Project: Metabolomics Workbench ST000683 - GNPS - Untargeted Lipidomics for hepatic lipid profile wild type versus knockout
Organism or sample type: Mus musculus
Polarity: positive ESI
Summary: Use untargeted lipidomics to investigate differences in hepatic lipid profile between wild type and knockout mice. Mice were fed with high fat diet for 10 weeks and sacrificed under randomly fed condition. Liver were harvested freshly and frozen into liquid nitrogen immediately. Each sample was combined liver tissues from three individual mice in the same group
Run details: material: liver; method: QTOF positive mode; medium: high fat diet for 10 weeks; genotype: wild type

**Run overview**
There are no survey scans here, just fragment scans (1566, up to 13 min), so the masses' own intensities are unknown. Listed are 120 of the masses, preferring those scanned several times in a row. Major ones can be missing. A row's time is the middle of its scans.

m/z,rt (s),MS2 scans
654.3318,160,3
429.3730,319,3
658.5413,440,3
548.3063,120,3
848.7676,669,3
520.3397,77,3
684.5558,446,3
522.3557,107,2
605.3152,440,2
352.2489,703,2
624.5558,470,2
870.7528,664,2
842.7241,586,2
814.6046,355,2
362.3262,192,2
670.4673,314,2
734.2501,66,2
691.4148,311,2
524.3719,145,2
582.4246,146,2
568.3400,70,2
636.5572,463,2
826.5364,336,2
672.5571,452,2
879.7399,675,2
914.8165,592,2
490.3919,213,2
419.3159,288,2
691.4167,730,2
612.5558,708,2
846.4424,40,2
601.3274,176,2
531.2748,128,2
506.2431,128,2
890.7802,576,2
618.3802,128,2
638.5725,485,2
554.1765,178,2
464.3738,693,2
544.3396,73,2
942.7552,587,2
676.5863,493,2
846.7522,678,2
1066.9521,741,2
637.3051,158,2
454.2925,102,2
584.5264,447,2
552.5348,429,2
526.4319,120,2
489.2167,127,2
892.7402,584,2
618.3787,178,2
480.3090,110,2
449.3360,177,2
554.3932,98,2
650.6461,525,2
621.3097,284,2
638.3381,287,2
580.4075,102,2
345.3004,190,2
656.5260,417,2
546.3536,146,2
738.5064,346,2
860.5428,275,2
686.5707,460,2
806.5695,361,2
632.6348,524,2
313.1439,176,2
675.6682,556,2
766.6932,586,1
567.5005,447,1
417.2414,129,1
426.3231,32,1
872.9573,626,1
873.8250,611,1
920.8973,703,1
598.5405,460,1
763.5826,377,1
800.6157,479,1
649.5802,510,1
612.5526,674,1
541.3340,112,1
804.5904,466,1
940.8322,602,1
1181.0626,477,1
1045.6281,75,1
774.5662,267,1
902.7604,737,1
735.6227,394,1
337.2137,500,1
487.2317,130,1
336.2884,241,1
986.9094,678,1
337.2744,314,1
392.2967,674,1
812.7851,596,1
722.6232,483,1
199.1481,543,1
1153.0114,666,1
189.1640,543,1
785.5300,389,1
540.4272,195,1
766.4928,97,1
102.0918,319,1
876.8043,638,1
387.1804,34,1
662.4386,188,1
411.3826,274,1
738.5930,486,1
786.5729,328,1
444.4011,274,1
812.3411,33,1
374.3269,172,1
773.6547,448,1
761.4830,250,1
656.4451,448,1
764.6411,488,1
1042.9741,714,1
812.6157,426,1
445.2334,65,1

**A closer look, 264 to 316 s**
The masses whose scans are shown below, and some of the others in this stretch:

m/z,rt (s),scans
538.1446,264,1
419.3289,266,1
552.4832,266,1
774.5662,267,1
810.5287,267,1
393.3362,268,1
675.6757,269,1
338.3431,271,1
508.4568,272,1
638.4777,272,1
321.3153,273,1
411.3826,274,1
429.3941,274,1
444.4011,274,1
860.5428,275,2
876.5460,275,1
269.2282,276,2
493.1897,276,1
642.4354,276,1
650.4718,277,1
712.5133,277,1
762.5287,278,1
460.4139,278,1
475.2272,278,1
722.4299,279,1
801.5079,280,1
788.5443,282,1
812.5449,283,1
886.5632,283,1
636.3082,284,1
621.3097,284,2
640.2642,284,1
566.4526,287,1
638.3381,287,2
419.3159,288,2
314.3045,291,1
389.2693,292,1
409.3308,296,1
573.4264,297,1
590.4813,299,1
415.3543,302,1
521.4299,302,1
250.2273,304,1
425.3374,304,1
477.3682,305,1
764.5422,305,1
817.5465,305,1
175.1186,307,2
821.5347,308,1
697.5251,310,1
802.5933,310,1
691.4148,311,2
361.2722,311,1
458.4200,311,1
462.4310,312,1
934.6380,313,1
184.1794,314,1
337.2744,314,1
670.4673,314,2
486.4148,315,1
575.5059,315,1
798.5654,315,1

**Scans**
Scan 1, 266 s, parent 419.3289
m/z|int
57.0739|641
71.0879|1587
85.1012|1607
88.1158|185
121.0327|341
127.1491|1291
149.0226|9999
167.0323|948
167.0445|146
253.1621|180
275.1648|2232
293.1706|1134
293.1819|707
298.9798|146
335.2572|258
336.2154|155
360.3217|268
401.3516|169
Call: Fragments with one fitting formula: 127.1491 C9H19+, 85.1012 C6H13+. Tentative formulas, best first: C23H48O4P+ 0.25. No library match.

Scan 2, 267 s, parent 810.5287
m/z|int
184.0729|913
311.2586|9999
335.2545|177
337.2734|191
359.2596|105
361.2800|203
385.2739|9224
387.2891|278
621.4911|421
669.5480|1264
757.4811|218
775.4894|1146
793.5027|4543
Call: Likely formula C44H73O10P ([M+NH4]+, ion C44H77NO10P+). Class: Glycerophospholipids.
Fragment ions:
- m/z 184.0729 C5H15NO4P+
- m/z 311.2586 C19H35O3+
- m/z 669.5480 C43H73O5+ (loss of CH4NO5P)
- m/z 775.4894 C44H72O9P+ (loss of H2O + NH3)
- m/z 793.5027 C44H74O10P+ (loss of NH3)

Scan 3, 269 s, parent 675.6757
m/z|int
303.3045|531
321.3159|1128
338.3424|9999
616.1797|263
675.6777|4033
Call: Composition C44H87N2O2+; not identified further. Class: Fatty Acyls.
Fragment ions:
- m/z 303.3045 C22H39+
- m/z 321.3159 C22H41O+
- m/z 338.3424 C22H44NO+
- m/z 675.6777 precursor

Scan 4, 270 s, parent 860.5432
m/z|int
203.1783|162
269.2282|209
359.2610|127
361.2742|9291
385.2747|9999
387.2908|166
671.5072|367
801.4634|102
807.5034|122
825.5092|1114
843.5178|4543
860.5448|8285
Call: Best ion formula, uncertain: C48H79NO10P+.
Fragment ions:
- m/z 361.2742 C23H37O3+
- m/z 385.2747 C25H37O3+
- m/z 825.5092 C48H74O9P+ (loss of H2O + NH3)
- m/z 843.5178 C48H76O10P+ (loss of NH3)
- m/z 860.5448 precursor

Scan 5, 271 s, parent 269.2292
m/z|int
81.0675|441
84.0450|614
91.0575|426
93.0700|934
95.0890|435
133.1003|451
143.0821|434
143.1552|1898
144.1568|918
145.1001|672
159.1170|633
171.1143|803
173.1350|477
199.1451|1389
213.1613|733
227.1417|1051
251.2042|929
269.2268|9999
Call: No confident formula. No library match.

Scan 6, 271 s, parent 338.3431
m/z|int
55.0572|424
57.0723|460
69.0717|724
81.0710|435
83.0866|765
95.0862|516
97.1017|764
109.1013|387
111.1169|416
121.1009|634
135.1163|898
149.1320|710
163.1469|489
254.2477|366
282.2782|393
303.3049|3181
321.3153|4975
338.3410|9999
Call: C22H43NO, seen as [M+H]+: FA 22:1 amide. Double-bond position and branching are not determined. Class: fatty acid amide.
Fragment ions:
- m/z 81.0710 C6H9+
- m/z 83.0866 C6H11+
- m/z 95.0862 C7H11+
- m/z 97.1017 C7H13+
- m/z 109.1013 C8H13+
- m/z 111.1169 C8H15+
- m/z 121.1009 C9H13+
- m/z 135.1163 C10H15+
- m/z 149.1320 C11H17+
- m/z 163.1469 C12H19+
- m/z 254.2477 C16H32NO+ (loss of C6H12)
- m/z 303.3049 C22H39+ (loss of H2O + NH3)
- m/z 321.3153 C22H41O+ (loss of NH3)
- m/z 338.3410 precursor

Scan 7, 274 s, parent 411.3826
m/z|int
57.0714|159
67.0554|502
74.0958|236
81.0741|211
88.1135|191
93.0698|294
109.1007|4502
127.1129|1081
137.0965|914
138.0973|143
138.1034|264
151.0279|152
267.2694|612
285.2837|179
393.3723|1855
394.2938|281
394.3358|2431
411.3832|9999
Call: Composition C26H51O3+; not identified further.
Fragment ions:
- m/z 93.0698 C7H9+
- m/z 109.1007 C8H13+
- m/z 127.1129 C8H15O+
- m/z 137.0965 C9H13O+
- m/z 267.2694 C18H35O+ (loss of C8H16O2)
- m/z 393.3723 C26H49O2+ (loss of H2O)
- m/z 411.3832 precursor

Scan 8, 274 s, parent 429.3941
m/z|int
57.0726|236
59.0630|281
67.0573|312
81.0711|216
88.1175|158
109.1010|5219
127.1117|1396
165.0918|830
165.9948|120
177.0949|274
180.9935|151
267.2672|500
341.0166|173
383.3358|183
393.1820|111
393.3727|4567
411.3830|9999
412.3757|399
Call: Likely formula C26H52O4 ([M+H]+, ion C26H53O4+). Class: Fatty Acyls.
Fragment ions:
- m/z 109.1010 C8H13+
- m/z 127.1117 C8H15O+
- m/z 267.2672 C18H35O+ (loss of C8H18O3)
- m/z 393.3727 C26H49O2+ (loss of 2 H2O)
- m/z 411.3830 C26H51O3+ (loss of H2O)

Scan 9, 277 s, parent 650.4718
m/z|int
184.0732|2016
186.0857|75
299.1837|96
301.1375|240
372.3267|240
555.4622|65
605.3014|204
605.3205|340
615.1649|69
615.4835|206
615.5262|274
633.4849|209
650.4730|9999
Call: Lipid: PC 26:0 (C34H68NO8P, [M+H]+).
Fragment ions:
- m/z 184.0732 C5H15NO4P+
- m/z 299.1837 C16H27O5+
- m/z 650.4730 precursor

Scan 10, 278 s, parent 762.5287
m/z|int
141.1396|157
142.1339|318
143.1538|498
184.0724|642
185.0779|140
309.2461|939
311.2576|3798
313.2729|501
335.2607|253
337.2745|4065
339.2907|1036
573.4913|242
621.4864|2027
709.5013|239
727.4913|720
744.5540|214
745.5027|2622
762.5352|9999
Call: Precursor loses NH3 to 745.5027, H2O + NH3 to 727.4913. Fragments with one fitting formula: 143.1538 C8H19N2+. No confident formula. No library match.

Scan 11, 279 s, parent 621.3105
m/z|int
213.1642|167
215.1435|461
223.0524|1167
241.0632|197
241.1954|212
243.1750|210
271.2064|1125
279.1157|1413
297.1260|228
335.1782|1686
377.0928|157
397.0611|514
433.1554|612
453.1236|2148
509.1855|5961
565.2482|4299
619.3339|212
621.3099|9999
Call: Likely formula C33H50O7P2 ([M+H]+, ion C33H51O7P2+). Class: Benzene and substituted derivatives.
Fragment ions:
- m/z 215.1435 C15H19O+
- m/z 271.2064 C19H27O+
- m/z 397.0611 C17H19O7P2+
- m/z 433.1554 C19H31O7P2+ (loss of C14H20)
- m/z 453.1236 C21H27O7P2+ (loss of C12H24)
- m/z 509.1855 C25H35O7P2+ (loss of C8H16)
- m/z 565.2482 C29H43O7P2+ (loss of C4H8)
- m/z 621.3099 precursor

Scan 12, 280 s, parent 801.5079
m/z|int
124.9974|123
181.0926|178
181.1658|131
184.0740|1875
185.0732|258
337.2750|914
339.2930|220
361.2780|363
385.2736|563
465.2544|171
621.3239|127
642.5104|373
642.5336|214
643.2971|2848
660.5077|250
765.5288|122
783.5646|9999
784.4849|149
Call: Best ion formula, uncertain: C46H74O9P+. Another ion of the same compound would help confirm this.

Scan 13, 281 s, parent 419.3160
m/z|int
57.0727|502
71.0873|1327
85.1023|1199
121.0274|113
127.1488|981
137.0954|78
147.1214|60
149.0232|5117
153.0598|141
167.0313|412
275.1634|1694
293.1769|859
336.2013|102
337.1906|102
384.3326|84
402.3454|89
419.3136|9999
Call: Likely Diisononyl phthalate, CC(C)CCCCCCOC(=O)c1ccccc1C(=O)OCCCCCCC(C)C or a close isomer (C26H42O4, [M+H]+). Class: Benzene and substituted derivatives.
Fragment ions:
- m/z 85.1023 C6H13+
- m/z 127.1488 C9H19+
- m/z 149.0232 C8H5O3+
- m/z 275.1634 C17H23O3+ (loss of C9H20O)
- m/z 419.3136 precursor

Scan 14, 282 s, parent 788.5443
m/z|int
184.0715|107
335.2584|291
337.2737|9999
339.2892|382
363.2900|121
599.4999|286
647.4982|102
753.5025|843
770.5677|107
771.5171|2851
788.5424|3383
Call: Likely formula C42H75O10P ([M+NH4]+, ion C42H79NO10P+). Class: Glycerophospholipids.
Fragment ions:
- m/z 337.2737 C21H37O3+
- m/z 753.5025 C42H74O9P+ (loss of H2O + NH3)
- m/z 771.5171 C42H76O10P+ (loss of NH3)
- m/z 788.5424 precursor

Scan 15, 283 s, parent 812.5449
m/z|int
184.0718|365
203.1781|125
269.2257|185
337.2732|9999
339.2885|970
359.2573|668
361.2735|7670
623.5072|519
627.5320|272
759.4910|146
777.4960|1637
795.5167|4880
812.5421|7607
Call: Best ion formula, uncertain: C44H79NO10P+.
Fragment ions:
- m/z 337.2732 C21H37O3+
- m/z 339.2885 C21H39O3+
- m/z 359.2573 C23H35O3+
- m/z 361.2735 C23H37O3+
- m/z 795.5167 C44H76O10P+ (loss of NH3)
- m/z 812.5421 precursor

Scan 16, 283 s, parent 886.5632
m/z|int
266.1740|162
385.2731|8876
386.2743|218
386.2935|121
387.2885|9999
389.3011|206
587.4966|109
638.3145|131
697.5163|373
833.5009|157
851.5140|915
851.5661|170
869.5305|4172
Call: Likely formula C50H77O10P ([M+NH4]+, ion C50H81NO10P+). Class: Glycerophospholipids.
Fragment ions:
- m/z 387.2885 C25H39O3+
- m/z 869.5305 C50H78O10P+ (loss of NH3)

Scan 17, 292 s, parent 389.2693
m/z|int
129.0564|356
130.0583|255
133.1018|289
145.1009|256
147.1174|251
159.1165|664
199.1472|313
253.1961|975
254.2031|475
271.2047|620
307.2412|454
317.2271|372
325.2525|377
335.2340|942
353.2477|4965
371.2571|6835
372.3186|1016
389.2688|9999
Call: Composition C24H37O4+; not identified further. Class: Steroids and steroid derivatives.
Fragment ions:
- m/z 133.1018 C10H13+
- m/z 159.1165 C12H15+
- m/z 199.1472 C15H19+ (loss of C9H18O4)
- m/z 253.1961 C19H25+ (loss of C5H12O4)
- m/z 271.2047 C19H27O+ (loss of C5H10O3)
- m/z 307.2412 C23H31+
- m/z 317.2271 C24H29+
- m/z 325.2525 C23H33O+ (loss of CH2O2 + H2O)
- m/z 353.2477 C24H33O2+ (loss of 2 H2O)
- m/z 371.2571 C24H35O3+ (loss of H2O)
- m/z 389.2688 precursor

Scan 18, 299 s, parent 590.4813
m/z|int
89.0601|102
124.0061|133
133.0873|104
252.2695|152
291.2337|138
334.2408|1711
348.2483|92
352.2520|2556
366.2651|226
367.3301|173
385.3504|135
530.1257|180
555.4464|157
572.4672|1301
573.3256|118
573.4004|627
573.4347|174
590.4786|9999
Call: Likely formula C33H67NO5S ([M+H]+, ion C33H68NO5S+). Class: Fatty Acyls.
Possible structures for C33H67NO5S [M+H]+ (probability):
- 2-(hexadecanoylamino)-3-hydroxyheptadecane-1-sulfonic acid, CCCCCCCCCCCCCCCC(=O)NC(CS(=O)(=O)O)C(O)CCCCCCCCCCCCCC: 46%
- CC(C)CCCCCCCCCCCCC(=O)NC(CS(=O)(=O)O)C(O)CCCCCCCCCCCC(C)C (in silico): 4%
- none of these: 50%
Fragment ions:
- m/z 124.0061 C2H6NO3S+
- m/z 252.2695 C17H34N+
- m/z 334.2408 C17H36NO3S+
- m/z 352.2520 C17H38NO4S+
- m/z 366.2651 C18H40NO4S+
- m/z 385.3504 C24H49OS+
- m/z 555.4464 C33H63O4S+ (loss of H2O + NH3)
- m/z 572.4672 C33H66NO4S+ (loss of H2O)
- m/z 590.4786 precursor

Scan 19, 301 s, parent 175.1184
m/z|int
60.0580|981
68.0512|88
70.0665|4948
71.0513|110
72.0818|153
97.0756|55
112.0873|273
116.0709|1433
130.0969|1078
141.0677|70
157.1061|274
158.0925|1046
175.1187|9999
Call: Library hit: Arginine; C6H14N4O2; [M+H]+; C(CCNC(=N)N)C(N)C(=O)O. (Carboxylic acids and derivatives).
Fragment ions:
- m/z 72.0818 C4H10N+ (loss of C2H5N3O2)
- m/z 97.0756 C5H9N2+ (loss of CH6N2O2)
- m/z 112.0873 C5H10N3+ (loss of CH5NO2)
- m/z 116.0709 C5H10NO2+ (*CCCC(N)C(=O)O)
- m/z 130.0969 C5H12N3O+ (loss of CH3NO)
- m/z 158.0925 C6H12N3O2+ (loss of NH3)
- m/z 175.1187 precursor

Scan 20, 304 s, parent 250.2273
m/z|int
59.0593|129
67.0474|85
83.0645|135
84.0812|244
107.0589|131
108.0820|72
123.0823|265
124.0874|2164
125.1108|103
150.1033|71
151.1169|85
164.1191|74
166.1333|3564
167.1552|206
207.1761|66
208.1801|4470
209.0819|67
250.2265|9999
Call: Likely formula C15H27N3 ([M+H]+, ion C15H28N3+).
Fragment ions:
- m/z 84.0812 C5H10N+ (loss of C10H18N2)
- m/z 124.0874 C6H10N3+ (loss of C9H18)
- m/z 166.1333 C9H16N3+ (loss of C6H12)
- m/z 167.1552 C10H19N2+ (loss of C5H9N)
- m/z 208.1801 C12H22N3+ (loss of C3H6)
- m/z 250.2265 precursor

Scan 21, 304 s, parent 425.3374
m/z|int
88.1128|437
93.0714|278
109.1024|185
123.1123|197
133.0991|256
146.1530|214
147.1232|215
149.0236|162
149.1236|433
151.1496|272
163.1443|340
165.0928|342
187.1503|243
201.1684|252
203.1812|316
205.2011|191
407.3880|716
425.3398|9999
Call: Fragments with one fitting formula: 147.1232 C5H15N4O+, 146.1530 C8H20NO+, 88.1128 C5H14N+. No confident formula. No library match.

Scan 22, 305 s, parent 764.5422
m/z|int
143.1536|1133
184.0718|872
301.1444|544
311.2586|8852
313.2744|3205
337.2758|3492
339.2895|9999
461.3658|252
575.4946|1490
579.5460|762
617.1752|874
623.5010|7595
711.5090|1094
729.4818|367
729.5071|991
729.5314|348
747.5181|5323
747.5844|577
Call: Composition C40H79NO10P+; not identified further.
Fragment ions:
- m/z 184.0718 C5H15NO4P+
- m/z 301.1444 C18H21O4+
- m/z 311.2586 C19H35O3+
- m/z 313.2744 C19H37O3+
- m/z 339.2895 C21H39O3+
- m/z 623.5010 C34H72O7P+ (loss of C6H7NO3)
- m/z 729.5071 C40H74O9P+ (loss of H2O + NH3)
- m/z 747.5181 C40H76O10P+ (loss of NH3)

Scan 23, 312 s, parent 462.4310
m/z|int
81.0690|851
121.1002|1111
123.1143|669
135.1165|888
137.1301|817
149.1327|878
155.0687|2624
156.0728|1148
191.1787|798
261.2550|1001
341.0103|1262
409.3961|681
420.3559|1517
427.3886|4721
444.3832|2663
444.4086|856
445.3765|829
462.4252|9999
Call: Fragments with one fitting formula: 149.1327 C11H17+, 135.1165 C10H15+. No confident formula. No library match.

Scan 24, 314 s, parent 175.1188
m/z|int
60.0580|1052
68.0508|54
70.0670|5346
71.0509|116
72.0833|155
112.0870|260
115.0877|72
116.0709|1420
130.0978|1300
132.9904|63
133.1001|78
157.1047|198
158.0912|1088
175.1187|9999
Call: Arginine, C6H14N4O2, [M+H]+, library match (level 2). SMILES OC(=O)C(N)CCCNC(=N)N. Compound class: Organic acids and derivatives > Carboxylic acids and derivatives.
Fragment ions:
- m/z 112.0870 C5H10N3+ (loss of CH5NO2)
- m/z 115.0877 C5H11N2O+ (loss of CH4N2O)
- m/z 116.0709 C5H10NO2+ (*CCCC(N)C(=O)O)
- m/z 130.0978 C5H12N3O+ (loss of CH3NO)
- m/z 158.0912 C6H12N3O2+ (loss of NH3)
- m/z 175.1187 precursor

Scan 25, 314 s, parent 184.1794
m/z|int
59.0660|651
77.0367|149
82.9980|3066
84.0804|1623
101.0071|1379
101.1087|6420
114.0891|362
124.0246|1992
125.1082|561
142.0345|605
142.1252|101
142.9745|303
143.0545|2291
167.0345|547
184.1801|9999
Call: Best ion formula, uncertain: C10H22N3+. Another ion of the same compound would help confirm this.

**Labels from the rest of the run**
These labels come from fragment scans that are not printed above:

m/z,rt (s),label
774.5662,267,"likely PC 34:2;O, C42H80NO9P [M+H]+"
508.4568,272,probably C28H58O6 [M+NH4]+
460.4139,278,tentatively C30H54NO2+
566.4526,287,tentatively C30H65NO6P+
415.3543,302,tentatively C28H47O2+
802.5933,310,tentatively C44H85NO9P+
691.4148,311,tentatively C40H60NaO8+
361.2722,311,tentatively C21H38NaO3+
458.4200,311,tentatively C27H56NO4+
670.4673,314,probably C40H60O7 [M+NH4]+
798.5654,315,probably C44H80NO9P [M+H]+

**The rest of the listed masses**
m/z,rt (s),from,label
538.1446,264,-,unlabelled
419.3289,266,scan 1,unlabelled
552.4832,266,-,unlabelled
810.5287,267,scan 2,probably C44H73O10P [M+NH4]+
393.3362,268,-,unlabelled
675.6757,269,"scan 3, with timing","probably [2M+H]+ of the molecule that gives 338.3431 (putatively FA 22:1 amide), usually a lab contaminant"
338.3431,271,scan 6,"putatively FA 22:1 amide, C22H43NO [M+H]+, usually a lab contaminant"
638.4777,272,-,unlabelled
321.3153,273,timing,"probably [M+H-NH3]+ of the molecule that gives 338.3431 (putatively FA 22:1 amide), usually a lab contaminant"
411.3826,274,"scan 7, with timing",probably [M+H-H2O]+ of the molecule that gives 429.3941 (C26H52O4)
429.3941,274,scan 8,probably C26H52O4 [M+H]+
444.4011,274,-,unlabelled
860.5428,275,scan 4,tentatively C48H79NO10P+
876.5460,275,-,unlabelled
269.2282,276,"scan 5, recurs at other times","unlabelled (perhaps background, or a peak's tail)"
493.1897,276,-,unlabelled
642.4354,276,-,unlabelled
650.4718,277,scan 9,"PC 26:0, C34H68NO8P [M+H]+"
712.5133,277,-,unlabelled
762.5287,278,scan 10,unlabelled
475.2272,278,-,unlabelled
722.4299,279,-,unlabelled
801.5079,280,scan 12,tentatively C46H74O9P+
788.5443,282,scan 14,probably C42H75O10P [M+NH4]+
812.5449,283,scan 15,tentatively C44H79NO10P+
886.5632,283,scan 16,probably C50H77O10P [M+NH4]+
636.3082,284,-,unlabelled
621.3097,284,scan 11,probably C33H50O7P2 [M+H]+
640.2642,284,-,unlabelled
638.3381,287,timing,probably [M+NH4]+ of the molecule that gives 621.3097 (C33H50O7P2)
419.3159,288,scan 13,"likely Diisononyl phthalate or an isomer, C26H42O4 [M+H]+, usually a lab contaminant"
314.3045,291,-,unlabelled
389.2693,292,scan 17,C24H37O4+
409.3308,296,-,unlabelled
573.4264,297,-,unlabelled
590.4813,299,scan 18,probably C33H67NO5S [M+H]+
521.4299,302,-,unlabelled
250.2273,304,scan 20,probably C15H27N3 [M+H]+
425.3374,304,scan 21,unlabelled
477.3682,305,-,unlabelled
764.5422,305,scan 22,C40H79NO10P+
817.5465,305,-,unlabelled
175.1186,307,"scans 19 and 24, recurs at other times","putatively Arginine, C6H14N4O2 [M+H]+ (perhaps background, or a peak's tail)"
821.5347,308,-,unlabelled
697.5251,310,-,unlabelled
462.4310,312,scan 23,unlabelled
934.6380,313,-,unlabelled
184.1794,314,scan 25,tentatively C10H22N3+
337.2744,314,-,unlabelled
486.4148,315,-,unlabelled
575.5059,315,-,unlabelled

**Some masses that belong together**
- At 271 s, 3 masses probably come from one molecule, putatively FA 22:1 amide (C22H43NO), usually a lab contaminant: 338.3431 [M+H]+, 675.6757 [2M+H]+ and 321.3153 [M+H-NH3]+.
- At 274 s, 2 masses probably come from one molecule, C26H52O4: 429.3941 [M+H]+ and 411.3826 [M+H-H2O]+.
- At 284 s, 2 masses probably come from one molecule, C33H50O7P2: 621.3097 [M+H]+ and 638.3381 [M+NH4]+.